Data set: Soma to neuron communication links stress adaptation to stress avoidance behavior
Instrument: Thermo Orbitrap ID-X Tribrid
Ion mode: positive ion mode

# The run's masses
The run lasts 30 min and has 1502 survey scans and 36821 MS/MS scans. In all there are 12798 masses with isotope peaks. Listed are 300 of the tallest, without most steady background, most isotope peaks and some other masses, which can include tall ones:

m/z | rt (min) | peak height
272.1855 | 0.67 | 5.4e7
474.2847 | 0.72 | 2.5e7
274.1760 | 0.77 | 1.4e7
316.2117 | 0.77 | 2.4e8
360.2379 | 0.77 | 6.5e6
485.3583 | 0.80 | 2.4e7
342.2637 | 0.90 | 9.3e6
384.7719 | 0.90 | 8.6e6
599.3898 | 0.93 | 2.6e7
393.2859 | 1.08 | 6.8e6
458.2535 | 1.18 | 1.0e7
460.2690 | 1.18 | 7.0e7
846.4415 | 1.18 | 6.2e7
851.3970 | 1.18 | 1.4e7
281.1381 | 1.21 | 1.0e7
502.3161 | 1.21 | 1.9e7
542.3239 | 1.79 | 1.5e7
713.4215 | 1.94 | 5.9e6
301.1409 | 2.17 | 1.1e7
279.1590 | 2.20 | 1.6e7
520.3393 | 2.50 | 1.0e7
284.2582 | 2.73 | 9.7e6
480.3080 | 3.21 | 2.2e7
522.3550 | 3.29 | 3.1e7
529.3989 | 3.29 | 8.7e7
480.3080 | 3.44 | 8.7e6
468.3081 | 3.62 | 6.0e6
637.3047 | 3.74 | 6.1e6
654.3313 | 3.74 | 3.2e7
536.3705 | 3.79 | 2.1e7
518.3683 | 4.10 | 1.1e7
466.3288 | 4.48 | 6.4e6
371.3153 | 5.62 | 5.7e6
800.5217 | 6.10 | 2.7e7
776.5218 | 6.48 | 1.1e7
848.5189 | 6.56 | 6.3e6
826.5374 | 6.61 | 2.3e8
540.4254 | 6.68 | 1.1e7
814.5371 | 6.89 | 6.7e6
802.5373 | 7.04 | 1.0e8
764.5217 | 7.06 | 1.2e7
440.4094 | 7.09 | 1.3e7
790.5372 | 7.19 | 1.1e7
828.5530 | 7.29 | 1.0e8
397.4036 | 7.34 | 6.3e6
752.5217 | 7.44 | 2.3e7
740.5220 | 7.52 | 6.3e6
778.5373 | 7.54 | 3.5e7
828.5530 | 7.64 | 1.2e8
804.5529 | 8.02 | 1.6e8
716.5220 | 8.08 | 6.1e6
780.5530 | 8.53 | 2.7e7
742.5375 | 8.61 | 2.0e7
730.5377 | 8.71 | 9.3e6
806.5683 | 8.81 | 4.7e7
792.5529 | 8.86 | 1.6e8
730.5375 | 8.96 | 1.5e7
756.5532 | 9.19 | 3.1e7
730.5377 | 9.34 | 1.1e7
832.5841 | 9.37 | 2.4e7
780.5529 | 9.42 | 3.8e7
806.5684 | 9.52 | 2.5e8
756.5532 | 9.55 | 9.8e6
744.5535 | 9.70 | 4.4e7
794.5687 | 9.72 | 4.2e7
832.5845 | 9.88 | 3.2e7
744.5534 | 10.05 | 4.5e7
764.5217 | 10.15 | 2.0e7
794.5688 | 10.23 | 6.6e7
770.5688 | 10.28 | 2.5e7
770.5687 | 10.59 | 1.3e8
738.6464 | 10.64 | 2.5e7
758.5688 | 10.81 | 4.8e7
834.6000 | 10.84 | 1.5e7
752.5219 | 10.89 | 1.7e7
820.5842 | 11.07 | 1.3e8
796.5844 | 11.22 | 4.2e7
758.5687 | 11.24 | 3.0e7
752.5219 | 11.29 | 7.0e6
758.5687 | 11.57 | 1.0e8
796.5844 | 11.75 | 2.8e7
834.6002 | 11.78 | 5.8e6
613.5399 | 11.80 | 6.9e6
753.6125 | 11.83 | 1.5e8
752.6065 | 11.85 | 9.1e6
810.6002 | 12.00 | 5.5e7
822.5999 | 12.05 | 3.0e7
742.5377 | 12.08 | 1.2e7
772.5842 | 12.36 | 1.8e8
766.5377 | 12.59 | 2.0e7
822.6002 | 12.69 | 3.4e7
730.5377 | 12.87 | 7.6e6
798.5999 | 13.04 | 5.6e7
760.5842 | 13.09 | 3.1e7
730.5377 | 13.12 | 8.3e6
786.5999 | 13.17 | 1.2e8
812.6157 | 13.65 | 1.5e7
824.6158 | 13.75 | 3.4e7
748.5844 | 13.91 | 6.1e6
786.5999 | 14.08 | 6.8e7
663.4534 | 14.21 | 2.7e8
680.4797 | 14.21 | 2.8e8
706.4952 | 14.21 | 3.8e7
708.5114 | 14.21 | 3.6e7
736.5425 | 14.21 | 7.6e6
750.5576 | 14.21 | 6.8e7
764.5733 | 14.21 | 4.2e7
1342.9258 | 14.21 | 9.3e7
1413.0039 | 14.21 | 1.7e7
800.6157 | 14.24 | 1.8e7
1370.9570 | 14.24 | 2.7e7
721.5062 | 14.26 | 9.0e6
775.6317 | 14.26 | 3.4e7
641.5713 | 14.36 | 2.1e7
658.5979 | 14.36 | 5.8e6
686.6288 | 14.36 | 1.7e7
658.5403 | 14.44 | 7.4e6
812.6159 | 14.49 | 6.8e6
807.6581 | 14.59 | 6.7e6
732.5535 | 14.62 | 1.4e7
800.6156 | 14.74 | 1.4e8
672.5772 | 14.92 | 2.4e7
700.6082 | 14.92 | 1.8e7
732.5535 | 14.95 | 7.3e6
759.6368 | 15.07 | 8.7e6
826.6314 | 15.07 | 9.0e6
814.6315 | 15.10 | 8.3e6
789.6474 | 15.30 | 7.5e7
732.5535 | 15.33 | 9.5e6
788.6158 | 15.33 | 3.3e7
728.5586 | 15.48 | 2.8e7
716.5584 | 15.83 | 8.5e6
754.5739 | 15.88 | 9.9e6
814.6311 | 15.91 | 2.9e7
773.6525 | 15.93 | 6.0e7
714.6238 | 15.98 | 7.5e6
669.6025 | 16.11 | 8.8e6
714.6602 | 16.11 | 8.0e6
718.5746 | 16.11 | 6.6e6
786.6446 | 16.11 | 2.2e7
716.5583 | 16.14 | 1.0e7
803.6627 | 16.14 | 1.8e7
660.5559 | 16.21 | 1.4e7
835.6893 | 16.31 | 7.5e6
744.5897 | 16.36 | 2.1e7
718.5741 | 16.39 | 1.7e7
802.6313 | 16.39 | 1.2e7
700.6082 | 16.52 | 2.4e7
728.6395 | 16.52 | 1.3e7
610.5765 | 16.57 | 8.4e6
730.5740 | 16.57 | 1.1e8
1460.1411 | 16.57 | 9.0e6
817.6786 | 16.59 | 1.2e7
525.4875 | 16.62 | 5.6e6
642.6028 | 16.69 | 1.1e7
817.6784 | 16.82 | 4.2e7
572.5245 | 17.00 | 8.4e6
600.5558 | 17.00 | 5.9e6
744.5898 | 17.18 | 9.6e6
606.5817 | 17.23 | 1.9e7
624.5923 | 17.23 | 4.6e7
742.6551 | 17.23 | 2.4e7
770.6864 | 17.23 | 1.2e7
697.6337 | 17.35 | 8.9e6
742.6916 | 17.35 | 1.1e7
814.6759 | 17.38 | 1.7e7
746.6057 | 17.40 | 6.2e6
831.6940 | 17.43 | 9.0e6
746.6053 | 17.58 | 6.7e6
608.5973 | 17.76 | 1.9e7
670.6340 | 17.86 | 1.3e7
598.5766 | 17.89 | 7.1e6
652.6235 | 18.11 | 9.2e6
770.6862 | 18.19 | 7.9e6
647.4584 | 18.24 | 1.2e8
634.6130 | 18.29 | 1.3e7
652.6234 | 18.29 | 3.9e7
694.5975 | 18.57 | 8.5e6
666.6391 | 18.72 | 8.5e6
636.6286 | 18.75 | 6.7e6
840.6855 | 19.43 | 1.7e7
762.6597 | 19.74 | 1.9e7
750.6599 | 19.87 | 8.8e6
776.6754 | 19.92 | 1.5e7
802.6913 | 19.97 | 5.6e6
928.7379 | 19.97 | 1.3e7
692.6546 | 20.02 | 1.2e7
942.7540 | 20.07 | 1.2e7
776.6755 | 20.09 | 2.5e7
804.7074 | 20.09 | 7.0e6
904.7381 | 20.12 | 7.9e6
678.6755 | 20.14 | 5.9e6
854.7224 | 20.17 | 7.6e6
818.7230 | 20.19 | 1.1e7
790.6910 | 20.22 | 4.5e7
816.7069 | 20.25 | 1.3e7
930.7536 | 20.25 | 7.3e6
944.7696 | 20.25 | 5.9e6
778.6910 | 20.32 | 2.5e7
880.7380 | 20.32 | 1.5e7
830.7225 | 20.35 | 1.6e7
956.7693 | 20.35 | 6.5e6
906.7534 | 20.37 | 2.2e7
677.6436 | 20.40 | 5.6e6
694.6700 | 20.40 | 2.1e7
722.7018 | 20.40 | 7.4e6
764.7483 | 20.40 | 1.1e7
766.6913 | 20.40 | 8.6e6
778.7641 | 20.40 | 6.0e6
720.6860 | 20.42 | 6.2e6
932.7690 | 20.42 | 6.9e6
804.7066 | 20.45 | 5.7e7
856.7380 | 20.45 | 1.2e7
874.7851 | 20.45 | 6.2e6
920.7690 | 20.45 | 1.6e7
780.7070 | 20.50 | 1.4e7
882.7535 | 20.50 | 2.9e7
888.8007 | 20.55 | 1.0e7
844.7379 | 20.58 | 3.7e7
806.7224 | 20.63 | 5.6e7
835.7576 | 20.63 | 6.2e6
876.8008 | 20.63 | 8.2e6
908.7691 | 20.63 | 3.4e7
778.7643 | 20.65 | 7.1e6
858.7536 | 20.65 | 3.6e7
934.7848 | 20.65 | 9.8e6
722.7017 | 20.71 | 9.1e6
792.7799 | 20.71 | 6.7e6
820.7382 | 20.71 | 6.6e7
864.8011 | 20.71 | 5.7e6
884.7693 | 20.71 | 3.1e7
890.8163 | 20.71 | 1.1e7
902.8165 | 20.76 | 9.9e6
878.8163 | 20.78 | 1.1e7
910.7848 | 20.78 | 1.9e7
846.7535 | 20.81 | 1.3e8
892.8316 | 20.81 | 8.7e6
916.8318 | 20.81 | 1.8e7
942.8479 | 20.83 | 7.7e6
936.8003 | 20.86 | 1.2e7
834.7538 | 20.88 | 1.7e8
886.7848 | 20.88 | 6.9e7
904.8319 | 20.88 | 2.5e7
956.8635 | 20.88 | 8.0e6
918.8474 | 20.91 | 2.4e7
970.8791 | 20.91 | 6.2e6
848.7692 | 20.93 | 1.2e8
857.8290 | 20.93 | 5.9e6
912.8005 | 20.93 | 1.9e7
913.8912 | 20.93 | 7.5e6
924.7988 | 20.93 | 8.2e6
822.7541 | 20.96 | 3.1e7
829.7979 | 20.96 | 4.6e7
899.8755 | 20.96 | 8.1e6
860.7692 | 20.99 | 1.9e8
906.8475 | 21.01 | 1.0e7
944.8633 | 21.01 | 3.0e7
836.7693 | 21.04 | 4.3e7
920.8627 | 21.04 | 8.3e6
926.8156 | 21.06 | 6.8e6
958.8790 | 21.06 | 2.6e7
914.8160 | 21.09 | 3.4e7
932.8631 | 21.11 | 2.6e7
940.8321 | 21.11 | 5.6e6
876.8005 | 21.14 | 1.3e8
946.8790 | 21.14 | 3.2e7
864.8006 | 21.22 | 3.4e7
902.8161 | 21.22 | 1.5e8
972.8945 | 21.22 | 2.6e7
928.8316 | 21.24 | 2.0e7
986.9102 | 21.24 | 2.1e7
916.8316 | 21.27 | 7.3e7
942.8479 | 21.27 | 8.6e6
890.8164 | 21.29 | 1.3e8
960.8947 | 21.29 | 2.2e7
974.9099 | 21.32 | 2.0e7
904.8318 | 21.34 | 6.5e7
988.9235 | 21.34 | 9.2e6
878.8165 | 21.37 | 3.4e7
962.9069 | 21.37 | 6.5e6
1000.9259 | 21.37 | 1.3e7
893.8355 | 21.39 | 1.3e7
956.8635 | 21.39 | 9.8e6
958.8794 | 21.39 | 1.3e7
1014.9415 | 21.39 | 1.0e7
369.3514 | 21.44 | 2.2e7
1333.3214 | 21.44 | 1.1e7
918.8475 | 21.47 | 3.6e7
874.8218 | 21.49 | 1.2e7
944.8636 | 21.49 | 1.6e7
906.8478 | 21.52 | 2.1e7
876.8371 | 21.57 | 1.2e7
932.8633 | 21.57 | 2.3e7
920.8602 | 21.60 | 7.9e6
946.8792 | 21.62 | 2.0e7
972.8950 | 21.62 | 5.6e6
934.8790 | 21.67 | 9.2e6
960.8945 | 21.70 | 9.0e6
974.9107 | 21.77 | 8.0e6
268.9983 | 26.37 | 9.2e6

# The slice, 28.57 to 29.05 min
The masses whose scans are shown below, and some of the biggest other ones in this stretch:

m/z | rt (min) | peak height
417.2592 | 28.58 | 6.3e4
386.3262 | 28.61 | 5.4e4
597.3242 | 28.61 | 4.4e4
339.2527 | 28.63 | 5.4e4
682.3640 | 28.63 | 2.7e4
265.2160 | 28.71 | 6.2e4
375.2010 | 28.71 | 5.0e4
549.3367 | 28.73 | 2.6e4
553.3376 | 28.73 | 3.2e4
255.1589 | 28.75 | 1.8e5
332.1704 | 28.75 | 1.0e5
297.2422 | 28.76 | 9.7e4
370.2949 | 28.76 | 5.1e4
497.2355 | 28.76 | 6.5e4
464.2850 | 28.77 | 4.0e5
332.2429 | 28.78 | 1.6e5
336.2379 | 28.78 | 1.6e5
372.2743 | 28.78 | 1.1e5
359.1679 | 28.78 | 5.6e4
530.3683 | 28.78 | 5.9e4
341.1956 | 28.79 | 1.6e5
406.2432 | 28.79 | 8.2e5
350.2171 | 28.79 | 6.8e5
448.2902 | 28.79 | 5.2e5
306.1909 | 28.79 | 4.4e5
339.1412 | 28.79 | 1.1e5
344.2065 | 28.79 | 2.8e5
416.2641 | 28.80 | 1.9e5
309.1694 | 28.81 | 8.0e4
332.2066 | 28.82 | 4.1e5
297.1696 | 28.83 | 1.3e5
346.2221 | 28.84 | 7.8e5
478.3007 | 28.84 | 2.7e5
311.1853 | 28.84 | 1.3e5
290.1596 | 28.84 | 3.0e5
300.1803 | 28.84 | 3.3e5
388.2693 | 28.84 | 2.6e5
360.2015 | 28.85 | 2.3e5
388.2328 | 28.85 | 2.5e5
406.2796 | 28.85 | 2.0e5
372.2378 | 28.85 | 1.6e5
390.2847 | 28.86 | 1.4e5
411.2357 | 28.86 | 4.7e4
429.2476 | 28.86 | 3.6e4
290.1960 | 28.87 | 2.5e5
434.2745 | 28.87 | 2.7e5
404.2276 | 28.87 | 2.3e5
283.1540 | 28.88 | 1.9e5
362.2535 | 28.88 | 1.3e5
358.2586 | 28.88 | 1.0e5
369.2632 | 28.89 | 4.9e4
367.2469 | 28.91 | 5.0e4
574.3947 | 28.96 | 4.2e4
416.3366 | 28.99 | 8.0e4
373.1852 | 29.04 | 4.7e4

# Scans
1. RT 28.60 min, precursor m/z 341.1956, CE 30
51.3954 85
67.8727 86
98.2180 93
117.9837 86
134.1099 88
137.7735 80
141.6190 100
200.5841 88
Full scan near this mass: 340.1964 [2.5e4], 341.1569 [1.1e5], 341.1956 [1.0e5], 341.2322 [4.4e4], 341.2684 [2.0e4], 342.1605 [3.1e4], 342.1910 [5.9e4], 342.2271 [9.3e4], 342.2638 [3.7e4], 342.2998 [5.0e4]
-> Tentative composition C18H29O6+. This scan alone may not settle the call. Some main peaks are unassigned, so the spectrum may be mixed. The spectrum may be mixed.

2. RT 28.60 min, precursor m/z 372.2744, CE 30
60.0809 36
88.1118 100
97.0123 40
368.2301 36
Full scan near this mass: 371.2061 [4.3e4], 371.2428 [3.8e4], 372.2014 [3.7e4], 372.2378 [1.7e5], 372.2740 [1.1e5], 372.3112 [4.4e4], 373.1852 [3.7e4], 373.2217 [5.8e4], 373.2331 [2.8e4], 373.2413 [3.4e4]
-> Ion formula C20H38NO5+; adduct and structure open.

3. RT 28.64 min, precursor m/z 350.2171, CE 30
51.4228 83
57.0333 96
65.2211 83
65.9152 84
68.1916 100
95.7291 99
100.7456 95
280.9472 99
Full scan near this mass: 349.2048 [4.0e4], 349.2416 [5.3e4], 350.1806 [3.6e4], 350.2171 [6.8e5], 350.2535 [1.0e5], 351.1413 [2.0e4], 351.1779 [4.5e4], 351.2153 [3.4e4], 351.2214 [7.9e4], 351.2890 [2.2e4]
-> Ion formula C16H32NO7+; adduct and structure open. This scan alone may not settle the call. Some main peaks are unassigned, so the spectrum may be mixed.

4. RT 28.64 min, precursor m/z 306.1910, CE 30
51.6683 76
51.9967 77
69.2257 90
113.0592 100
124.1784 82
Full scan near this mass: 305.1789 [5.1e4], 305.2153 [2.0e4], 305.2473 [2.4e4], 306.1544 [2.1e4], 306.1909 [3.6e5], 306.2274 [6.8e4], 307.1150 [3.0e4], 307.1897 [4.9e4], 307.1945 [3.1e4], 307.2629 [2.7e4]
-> Tentative composition C14H28NO6+. This scan alone may not settle the call. Some main peaks are unassigned, so the spectrum may be mixed.

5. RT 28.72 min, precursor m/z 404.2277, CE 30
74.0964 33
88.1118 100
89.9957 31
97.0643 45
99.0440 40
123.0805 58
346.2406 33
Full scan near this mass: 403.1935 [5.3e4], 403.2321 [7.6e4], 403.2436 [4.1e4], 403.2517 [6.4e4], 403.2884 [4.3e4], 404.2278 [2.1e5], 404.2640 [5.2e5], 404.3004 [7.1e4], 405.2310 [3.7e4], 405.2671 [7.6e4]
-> Tentative composition C19H34NO8+. This scan alone may not settle the call. The spectrum may be mixed.

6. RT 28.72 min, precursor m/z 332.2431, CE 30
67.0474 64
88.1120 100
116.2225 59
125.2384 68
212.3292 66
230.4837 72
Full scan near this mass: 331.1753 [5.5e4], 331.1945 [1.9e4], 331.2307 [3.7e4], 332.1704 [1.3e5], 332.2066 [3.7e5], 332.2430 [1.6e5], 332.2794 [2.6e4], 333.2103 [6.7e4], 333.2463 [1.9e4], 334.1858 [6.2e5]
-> Tentative composition C17H34NO5+. This scan alone may not settle the call. Some main peaks are unassigned, so the spectrum may be mixed. The spectrum may be mixed.

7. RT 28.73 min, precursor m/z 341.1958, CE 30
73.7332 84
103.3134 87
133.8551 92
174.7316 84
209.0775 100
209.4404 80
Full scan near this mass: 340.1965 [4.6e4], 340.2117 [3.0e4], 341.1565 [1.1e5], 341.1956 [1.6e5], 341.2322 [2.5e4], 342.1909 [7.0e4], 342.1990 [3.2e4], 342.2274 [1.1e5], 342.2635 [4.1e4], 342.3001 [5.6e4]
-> Tentative composition C18H29O6+. This scan alone may not settle the call. Some main peaks are unassigned, so the spectrum may be mixed.

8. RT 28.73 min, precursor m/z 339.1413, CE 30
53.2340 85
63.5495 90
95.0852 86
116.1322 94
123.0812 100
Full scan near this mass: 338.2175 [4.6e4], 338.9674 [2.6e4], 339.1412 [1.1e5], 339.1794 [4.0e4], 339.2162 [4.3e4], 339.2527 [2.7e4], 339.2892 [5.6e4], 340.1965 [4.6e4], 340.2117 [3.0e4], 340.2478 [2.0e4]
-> Ion formula C15H24NaO7+; adduct and structure open. Another ion of the same compound would help confirm this. Some main peaks are unassigned, so the spectrum may be mixed. The spectrum may be mixed.

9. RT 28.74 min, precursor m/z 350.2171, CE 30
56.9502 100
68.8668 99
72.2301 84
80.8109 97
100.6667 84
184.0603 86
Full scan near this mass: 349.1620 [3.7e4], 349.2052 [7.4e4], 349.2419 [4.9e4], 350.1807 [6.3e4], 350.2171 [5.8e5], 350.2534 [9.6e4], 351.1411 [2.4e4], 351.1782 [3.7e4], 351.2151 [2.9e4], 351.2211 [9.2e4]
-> Ion formula C16H32NO7+; adduct and structure open. This scan alone may not settle the call. Some main peaks are unassigned, so the spectrum may be mixed.

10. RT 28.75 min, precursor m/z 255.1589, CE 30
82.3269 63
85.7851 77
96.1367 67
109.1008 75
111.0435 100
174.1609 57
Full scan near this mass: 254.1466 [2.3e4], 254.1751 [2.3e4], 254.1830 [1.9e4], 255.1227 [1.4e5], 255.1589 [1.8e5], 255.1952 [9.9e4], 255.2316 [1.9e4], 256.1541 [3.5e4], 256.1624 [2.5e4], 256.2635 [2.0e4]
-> Precursor loses C6H10O4 to 109.1008. Ion formula C14H23O4+; adduct and structure open. The spectrum may be mixed.

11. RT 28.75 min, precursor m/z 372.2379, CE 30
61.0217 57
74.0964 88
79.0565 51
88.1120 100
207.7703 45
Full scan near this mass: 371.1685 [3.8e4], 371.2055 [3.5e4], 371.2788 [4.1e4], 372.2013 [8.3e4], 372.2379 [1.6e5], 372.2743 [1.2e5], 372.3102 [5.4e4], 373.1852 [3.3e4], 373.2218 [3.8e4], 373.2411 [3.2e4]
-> Tentative composition C19H34NO6+. The spectrum may be mixed.

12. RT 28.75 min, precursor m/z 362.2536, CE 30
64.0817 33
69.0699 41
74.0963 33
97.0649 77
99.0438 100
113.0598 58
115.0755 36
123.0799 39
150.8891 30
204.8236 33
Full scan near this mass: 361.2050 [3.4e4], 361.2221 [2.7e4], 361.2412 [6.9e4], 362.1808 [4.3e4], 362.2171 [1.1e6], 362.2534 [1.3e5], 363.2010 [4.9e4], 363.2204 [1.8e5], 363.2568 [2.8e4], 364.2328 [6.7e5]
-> Ion formula C18H36NO6+; adduct and structure open.

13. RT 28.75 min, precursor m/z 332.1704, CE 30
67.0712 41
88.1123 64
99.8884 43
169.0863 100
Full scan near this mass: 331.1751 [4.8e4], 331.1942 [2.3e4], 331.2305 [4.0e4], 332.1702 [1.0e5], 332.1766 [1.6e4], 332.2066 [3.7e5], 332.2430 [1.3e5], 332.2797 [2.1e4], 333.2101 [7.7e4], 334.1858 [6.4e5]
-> Tentative composition C15H26NO7+. This scan alone may not settle the call. The spectrum may be mixed.

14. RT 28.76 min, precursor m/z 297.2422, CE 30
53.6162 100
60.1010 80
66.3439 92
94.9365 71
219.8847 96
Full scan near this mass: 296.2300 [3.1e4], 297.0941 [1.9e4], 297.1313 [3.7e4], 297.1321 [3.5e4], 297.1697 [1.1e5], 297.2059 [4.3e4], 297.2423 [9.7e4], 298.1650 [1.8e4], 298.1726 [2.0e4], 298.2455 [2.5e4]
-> Ion formula C18H33O3+; adduct and structure open. This scan alone may not settle the call. Some main peaks are unassigned, so the spectrum may be mixed. The spectrum may be mixed.

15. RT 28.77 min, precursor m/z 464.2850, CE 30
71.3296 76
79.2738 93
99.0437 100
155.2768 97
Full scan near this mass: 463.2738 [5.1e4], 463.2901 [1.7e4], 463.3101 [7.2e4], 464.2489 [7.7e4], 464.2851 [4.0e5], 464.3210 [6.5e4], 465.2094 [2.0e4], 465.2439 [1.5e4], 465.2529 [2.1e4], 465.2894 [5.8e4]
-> Tentative composition C22H42NO9+. This scan alone may not settle the call. Some main peaks are unassigned, so the spectrum may be mixed.

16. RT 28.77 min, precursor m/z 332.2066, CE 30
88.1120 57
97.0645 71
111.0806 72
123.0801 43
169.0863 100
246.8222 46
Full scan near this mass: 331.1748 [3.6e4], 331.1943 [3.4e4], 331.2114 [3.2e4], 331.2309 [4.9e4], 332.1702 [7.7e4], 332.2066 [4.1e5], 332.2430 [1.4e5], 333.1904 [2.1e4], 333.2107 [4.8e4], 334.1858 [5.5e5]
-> Tentative composition C16H30NO6+. This scan alone may not settle the call.

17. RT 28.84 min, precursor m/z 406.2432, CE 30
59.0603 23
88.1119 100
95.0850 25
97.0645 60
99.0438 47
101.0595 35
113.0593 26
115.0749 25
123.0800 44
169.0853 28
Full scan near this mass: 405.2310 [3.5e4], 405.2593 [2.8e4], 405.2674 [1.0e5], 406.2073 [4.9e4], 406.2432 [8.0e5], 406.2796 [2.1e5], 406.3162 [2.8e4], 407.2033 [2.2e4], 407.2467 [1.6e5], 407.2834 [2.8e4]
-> Tentative composition C19H36NO8+.

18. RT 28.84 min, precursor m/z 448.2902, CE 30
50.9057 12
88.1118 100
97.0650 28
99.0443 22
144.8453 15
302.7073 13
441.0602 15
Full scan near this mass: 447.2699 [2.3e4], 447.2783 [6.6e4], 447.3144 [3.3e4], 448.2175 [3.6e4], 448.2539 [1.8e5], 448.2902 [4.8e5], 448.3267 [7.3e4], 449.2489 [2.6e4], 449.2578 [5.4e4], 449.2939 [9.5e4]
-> Tentative composition C22H42NO8+.

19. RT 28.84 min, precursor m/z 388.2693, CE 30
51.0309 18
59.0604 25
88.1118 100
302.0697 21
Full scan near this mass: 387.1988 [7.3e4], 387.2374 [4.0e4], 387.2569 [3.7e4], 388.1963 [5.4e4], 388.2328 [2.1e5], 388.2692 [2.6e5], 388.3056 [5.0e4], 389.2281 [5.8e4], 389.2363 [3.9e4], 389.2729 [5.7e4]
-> Tentative composition C20H38NO6+. This scan alone may not settle the call. The spectrum may be mixed.

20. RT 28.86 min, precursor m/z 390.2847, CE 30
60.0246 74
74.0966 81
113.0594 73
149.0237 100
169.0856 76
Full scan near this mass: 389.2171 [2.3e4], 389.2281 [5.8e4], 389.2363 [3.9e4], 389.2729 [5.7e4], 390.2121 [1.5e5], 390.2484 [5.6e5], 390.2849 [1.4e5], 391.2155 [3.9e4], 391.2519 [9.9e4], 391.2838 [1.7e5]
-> Tentative composition C20H40NO6+. This scan alone may not settle the call. The spectrum may be mixed.

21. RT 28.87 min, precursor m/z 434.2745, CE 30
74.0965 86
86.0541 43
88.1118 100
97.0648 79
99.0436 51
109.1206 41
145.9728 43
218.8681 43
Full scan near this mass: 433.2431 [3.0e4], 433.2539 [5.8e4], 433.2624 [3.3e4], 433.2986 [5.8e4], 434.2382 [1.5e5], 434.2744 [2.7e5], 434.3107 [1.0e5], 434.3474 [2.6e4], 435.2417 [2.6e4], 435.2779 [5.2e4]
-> Tentative composition C21H40NO8+. This scan alone may not settle the call. The spectrum may be mixed.

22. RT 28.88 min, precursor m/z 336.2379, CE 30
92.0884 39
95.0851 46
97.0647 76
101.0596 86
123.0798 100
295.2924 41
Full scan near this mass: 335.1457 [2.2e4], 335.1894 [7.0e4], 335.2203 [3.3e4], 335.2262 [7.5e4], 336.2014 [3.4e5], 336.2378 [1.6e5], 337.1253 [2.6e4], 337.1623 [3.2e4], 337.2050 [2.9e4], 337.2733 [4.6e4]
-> Tentative composition C16H34NO6+. The spectrum may be mixed.

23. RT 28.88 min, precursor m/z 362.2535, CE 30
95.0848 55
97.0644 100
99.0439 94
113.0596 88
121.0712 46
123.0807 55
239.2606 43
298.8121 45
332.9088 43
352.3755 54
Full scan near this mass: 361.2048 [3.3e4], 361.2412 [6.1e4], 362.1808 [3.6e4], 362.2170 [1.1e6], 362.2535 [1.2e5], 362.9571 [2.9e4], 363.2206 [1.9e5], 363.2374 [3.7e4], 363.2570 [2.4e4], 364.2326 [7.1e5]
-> Tentative composition C18H36NO6+. The spectrum may be mixed.
Structure candidates for C18H32O6 [M+NH4]+, most likely first:
CC(CCC1CC1C(=O)OC(C)(C)C)OC1OC(C)C(O)CC1O: 10%
CC1OC(OC(C)(C)CCC=CC(=O)OC(C)(C)C)C(O)CC1O: 5%
other: 85%

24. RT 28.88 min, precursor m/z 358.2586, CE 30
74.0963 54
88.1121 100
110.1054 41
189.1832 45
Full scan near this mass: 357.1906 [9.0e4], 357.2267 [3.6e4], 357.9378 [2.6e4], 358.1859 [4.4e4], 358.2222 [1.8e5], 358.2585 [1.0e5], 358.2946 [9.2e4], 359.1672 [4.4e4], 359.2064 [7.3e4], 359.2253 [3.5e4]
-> Tentative composition C19H36NO5+. The spectrum may be mixed.

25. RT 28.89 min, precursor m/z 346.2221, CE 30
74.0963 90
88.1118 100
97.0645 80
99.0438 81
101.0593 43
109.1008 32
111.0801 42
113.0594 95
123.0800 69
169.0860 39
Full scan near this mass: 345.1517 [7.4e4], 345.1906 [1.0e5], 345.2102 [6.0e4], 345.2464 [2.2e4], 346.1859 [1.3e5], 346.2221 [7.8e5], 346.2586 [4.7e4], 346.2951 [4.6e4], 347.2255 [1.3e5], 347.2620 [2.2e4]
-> Tentative composition C17H32NO6+. This scan alone may not settle the call.

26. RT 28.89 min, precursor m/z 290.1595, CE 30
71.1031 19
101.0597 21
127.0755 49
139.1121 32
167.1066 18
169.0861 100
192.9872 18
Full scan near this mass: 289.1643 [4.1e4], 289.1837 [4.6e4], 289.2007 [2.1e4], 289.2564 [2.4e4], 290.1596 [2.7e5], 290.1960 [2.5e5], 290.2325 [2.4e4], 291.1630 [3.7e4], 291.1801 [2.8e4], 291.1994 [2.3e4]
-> C13H24NO6+; most likely C13H20O6 as [M+NH4]+. No structure assigned.

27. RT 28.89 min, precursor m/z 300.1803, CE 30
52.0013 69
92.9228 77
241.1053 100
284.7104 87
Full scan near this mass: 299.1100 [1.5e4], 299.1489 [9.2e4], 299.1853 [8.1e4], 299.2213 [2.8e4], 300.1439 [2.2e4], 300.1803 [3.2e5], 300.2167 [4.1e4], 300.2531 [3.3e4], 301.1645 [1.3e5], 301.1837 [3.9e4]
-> Precursor loses C3H9N to 241.1053. Ion formula C15H26NO5+; adduct and structure open. This scan alone may not settle the call. Some main peaks are unassigned, so the spectrum may be mixed.

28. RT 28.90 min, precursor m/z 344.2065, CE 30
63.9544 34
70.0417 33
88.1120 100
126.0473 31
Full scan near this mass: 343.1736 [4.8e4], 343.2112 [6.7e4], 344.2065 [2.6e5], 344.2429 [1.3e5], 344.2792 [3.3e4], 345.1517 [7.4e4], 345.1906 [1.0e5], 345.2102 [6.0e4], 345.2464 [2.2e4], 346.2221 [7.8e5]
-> Tentative composition C17H30NO6+. This scan alone may not settle the call.

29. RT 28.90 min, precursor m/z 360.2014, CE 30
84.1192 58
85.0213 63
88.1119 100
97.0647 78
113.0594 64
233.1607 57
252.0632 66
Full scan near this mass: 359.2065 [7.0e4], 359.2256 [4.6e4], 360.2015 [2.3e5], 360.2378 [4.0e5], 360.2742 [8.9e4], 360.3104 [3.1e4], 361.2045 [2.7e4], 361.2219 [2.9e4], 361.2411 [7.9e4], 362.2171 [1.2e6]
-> Tentative composition C17H30NO7+. This scan alone may not settle the call. The spectrum may be mixed.

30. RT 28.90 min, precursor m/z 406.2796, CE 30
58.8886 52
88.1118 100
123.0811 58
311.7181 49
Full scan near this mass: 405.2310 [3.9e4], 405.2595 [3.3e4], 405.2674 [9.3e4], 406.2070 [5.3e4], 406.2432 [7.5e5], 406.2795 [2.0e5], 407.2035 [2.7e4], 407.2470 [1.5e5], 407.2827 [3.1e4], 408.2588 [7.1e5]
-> Tentative composition C20H40NO7+. This scan alone may not settle the call. The spectrum may be mixed.

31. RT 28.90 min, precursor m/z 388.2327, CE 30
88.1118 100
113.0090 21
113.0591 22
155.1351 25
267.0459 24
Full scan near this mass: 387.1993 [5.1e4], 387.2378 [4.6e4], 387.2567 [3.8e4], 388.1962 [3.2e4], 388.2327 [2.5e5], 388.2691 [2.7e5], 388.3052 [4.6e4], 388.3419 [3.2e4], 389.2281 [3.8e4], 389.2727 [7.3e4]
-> Tentative composition C19H34NO7+. This scan alone may not settle the call. The spectrum may be mixed.

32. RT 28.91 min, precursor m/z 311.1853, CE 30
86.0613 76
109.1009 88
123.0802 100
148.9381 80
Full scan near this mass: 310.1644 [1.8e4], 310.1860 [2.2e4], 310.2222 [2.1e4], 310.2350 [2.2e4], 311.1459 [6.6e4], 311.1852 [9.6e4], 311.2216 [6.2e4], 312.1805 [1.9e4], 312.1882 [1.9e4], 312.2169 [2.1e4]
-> Tentative composition C17H27O5+. Another ion of the same compound would help confirm this. The spectrum may be mixed.

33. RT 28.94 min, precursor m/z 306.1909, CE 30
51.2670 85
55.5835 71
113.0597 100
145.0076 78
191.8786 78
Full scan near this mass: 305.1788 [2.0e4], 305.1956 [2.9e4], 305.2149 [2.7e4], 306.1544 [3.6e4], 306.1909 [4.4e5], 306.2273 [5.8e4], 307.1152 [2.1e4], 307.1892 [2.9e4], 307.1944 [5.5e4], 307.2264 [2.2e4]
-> Tentative composition C14H28NO6+. This scan alone may not settle the call. Some main peaks are unassigned, so the spectrum may be mixed.

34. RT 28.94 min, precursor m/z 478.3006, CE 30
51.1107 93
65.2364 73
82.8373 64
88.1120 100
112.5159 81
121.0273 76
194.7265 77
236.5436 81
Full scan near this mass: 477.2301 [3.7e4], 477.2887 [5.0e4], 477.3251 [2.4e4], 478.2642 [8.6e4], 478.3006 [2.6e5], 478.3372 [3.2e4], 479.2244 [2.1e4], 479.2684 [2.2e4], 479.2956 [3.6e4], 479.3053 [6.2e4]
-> Tentative composition C23H44NO9+. Another ion of the same compound would help confirm this. Some main peaks are unassigned, so the spectrum may be mixed.

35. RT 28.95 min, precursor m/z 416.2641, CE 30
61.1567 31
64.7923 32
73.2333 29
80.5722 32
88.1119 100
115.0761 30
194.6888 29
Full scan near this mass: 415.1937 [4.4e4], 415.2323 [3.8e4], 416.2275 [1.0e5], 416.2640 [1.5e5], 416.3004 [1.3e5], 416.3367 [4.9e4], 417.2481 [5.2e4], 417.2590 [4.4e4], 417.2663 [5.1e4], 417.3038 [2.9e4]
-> Tentative composition C21H38NO7+. Another ion of the same compound would help confirm this. Some main peaks are unassigned, so the spectrum may be mixed. The spectrum may be mixed.

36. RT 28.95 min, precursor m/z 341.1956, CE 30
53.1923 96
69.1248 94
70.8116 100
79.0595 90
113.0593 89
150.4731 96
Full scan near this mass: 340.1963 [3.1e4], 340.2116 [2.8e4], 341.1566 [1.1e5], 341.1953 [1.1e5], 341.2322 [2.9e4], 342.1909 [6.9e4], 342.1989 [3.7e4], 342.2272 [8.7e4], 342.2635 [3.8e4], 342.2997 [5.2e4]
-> Tentative composition C18H29O6+. This scan alone may not settle the call. Some main peaks are unassigned, so the spectrum may be mixed. The spectrum may be mixed.

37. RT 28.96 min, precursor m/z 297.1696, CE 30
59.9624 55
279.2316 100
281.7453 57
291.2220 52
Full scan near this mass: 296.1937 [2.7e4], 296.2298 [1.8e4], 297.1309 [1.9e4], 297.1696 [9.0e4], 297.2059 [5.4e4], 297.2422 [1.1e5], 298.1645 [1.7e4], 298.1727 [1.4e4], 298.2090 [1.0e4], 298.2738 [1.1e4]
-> Tentative composition C16H25O5+. Another ion of the same compound would help confirm this. Some main peaks are unassigned, so the spectrum may be mixed. The spectrum may be mixed.

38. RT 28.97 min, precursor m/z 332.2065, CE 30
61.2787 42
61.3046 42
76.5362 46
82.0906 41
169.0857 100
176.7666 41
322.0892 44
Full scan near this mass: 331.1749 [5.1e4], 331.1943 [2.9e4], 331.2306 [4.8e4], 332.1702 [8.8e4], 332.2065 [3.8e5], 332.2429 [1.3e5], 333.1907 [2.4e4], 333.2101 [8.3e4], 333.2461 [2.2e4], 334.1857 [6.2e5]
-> Tentative composition C16H30NO6+. This scan alone may not settle the call. Some main peaks are unassigned, so the spectrum may be mixed.

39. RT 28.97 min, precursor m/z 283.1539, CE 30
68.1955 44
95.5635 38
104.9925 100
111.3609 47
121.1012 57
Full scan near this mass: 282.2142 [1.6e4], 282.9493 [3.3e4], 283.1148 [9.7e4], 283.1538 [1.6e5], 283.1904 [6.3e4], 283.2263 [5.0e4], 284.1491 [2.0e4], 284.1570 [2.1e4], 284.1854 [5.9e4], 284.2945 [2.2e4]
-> Precursor loses C6H10O5 to 121.1012. Tentative composition C15H23O5+. Another ion of the same compound would help confirm this. Some main peaks are unassigned, so the spectrum may be mixed. The spectrum may be mixed.

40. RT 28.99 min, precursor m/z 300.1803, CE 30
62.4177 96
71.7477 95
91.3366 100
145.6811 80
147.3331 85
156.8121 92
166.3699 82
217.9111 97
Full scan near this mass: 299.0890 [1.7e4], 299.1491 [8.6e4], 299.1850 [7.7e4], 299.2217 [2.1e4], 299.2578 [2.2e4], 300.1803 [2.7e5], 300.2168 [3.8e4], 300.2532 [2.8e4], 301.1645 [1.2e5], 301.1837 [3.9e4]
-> Tentative composition C15H26NO5+. This scan alone may not settle the call. Some main peaks are unassigned, so the spectrum may be mixed.

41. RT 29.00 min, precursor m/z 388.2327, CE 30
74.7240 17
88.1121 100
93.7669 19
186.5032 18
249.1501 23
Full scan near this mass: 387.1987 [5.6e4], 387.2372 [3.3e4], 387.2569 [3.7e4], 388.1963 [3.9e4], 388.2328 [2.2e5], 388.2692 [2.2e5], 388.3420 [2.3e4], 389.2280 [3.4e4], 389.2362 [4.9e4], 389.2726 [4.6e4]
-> Tentative composition C19H34NO7+. This scan alone may not settle the call. The spectrum may be mixed.

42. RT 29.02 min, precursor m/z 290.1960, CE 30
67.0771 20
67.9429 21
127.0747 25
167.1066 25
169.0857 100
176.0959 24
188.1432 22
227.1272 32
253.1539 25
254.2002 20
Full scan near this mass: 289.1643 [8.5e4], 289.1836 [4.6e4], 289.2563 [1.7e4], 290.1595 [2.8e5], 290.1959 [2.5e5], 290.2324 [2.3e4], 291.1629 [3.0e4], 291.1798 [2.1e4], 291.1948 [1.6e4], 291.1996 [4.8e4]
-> Tentative composition C14H28NO5+. This scan alone may not settle the call. Some main peaks are unassigned, so the spectrum may be mixed. The spectrum may be mixed.

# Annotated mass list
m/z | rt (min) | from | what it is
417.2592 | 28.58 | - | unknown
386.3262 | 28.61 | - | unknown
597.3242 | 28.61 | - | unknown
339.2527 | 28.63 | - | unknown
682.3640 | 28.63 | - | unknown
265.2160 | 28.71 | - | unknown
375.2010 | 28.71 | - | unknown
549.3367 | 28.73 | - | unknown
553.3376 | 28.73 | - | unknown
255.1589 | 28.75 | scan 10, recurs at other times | probably C14H23O4+ (the spectrum may be mixed) (perhaps background, or a peak's tail)
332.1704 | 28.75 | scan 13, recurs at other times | tentatively C15H26NO7+ (the spectrum may be mixed) (perhaps background, or a peak's tail)
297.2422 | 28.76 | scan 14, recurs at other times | probably C18H33O3+ (the spectrum may be mixed) (perhaps background, or a peak's tail)
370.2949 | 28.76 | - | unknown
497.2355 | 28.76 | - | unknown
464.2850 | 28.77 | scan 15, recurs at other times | tentatively C22H42NO9+ (the spectrum may be mixed) (perhaps background, or a peak's tail)
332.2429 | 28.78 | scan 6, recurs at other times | tentatively C17H34NO5+ (the spectrum may be mixed) (perhaps background, or a peak's tail)
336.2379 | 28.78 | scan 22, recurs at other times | tentatively C16H34NO6+ (the spectrum may be mixed) (perhaps background, or a peak's tail)
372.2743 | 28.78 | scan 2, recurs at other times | C20H38NO5+ (perhaps background, or a peak's tail)
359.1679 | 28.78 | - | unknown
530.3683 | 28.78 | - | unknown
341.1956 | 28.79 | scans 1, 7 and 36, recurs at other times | tentatively C18H29O6+ (the spectrum may be mixed) (perhaps background, or a peak's tail)
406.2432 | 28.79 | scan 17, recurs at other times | tentatively C19H36NO8+ (perhaps background, or a peak's tail)
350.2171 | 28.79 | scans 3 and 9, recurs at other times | probably C16H32NO7+ (the spectrum may be mixed) (perhaps background, or a peak's tail)
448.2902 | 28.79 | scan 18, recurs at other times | tentatively C22H42NO8+ (perhaps background, or a peak's tail)
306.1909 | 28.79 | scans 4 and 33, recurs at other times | tentatively C14H28NO6+ (the spectrum may be mixed) (perhaps background, or a peak's tail)
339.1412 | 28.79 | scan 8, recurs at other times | probably C15H24NaO7+ (the spectrum may be mixed) (perhaps background, or a peak's tail)
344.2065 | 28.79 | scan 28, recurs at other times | tentatively C17H30NO6+ (perhaps background, or a peak's tail)
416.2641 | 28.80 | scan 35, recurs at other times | tentatively C21H38NO7+ (the spectrum may be mixed) (perhaps background, or a peak's tail)
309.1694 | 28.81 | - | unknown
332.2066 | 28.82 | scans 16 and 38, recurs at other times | tentatively C16H30NO6+ (perhaps background, or a peak's tail)
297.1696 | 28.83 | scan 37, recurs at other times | tentatively C16H25O5+ (the spectrum may be mixed) (perhaps background, or a peak's tail)
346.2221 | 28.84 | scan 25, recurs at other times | tentatively C17H32NO6+ (perhaps background, or a peak's tail)
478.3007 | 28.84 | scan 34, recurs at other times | tentatively C23H44NO9+ (the spectrum may be mixed) (perhaps background, or a peak's tail)
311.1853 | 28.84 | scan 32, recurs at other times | tentatively C17H27O5+ (the spectrum may be mixed) (perhaps background, or a peak's tail)
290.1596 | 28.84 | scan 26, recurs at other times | probably C13H20O6 [M+NH4]+ (perhaps background, or a peak's tail)
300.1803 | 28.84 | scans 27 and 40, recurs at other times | probably C15H26NO5+ (the spectrum may be mixed) (perhaps background, or a peak's tail)
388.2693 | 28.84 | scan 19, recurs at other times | tentatively C20H38NO6+ (the spectrum may be mixed) (perhaps background, or a peak's tail)
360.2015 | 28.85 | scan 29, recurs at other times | tentatively C17H30NO7+ (the spectrum may be mixed) (perhaps background, or a peak's tail)
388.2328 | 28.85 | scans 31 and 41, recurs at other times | tentatively C19H34NO7+ (the spectrum may be mixed) (perhaps background, or a peak's tail)
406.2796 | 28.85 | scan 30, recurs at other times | tentatively C20H40NO7+ (the spectrum may be mixed) (perhaps background, or a peak's tail)
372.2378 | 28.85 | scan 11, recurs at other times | tentatively C19H34NO6+ (the spectrum may be mixed) (perhaps background, or a peak's tail)
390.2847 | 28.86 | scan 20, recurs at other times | tentatively C20H40NO6+ (the spectrum may be mixed) (perhaps background, or a peak's tail)
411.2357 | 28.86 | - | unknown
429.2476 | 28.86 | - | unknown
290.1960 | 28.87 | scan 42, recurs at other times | tentatively C14H28NO5+ (the spectrum may be mixed) (perhaps background, or a peak's tail)
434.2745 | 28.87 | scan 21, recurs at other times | tentatively C21H40NO8+ (the spectrum may be mixed) (perhaps background, or a peak's tail)
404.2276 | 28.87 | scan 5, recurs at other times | tentatively C19H34NO8+ (the spectrum may be mixed) (perhaps background, or a peak's tail)
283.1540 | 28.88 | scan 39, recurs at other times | tentatively C15H23O5+ (the spectrum may be mixed) (perhaps background, or a peak's tail)
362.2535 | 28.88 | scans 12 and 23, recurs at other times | C18H36NO6+ (perhaps background, or a peak's tail)
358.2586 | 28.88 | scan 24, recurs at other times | tentatively C19H36NO5+ (the spectrum may be mixed) (perhaps background, or a peak's tail)
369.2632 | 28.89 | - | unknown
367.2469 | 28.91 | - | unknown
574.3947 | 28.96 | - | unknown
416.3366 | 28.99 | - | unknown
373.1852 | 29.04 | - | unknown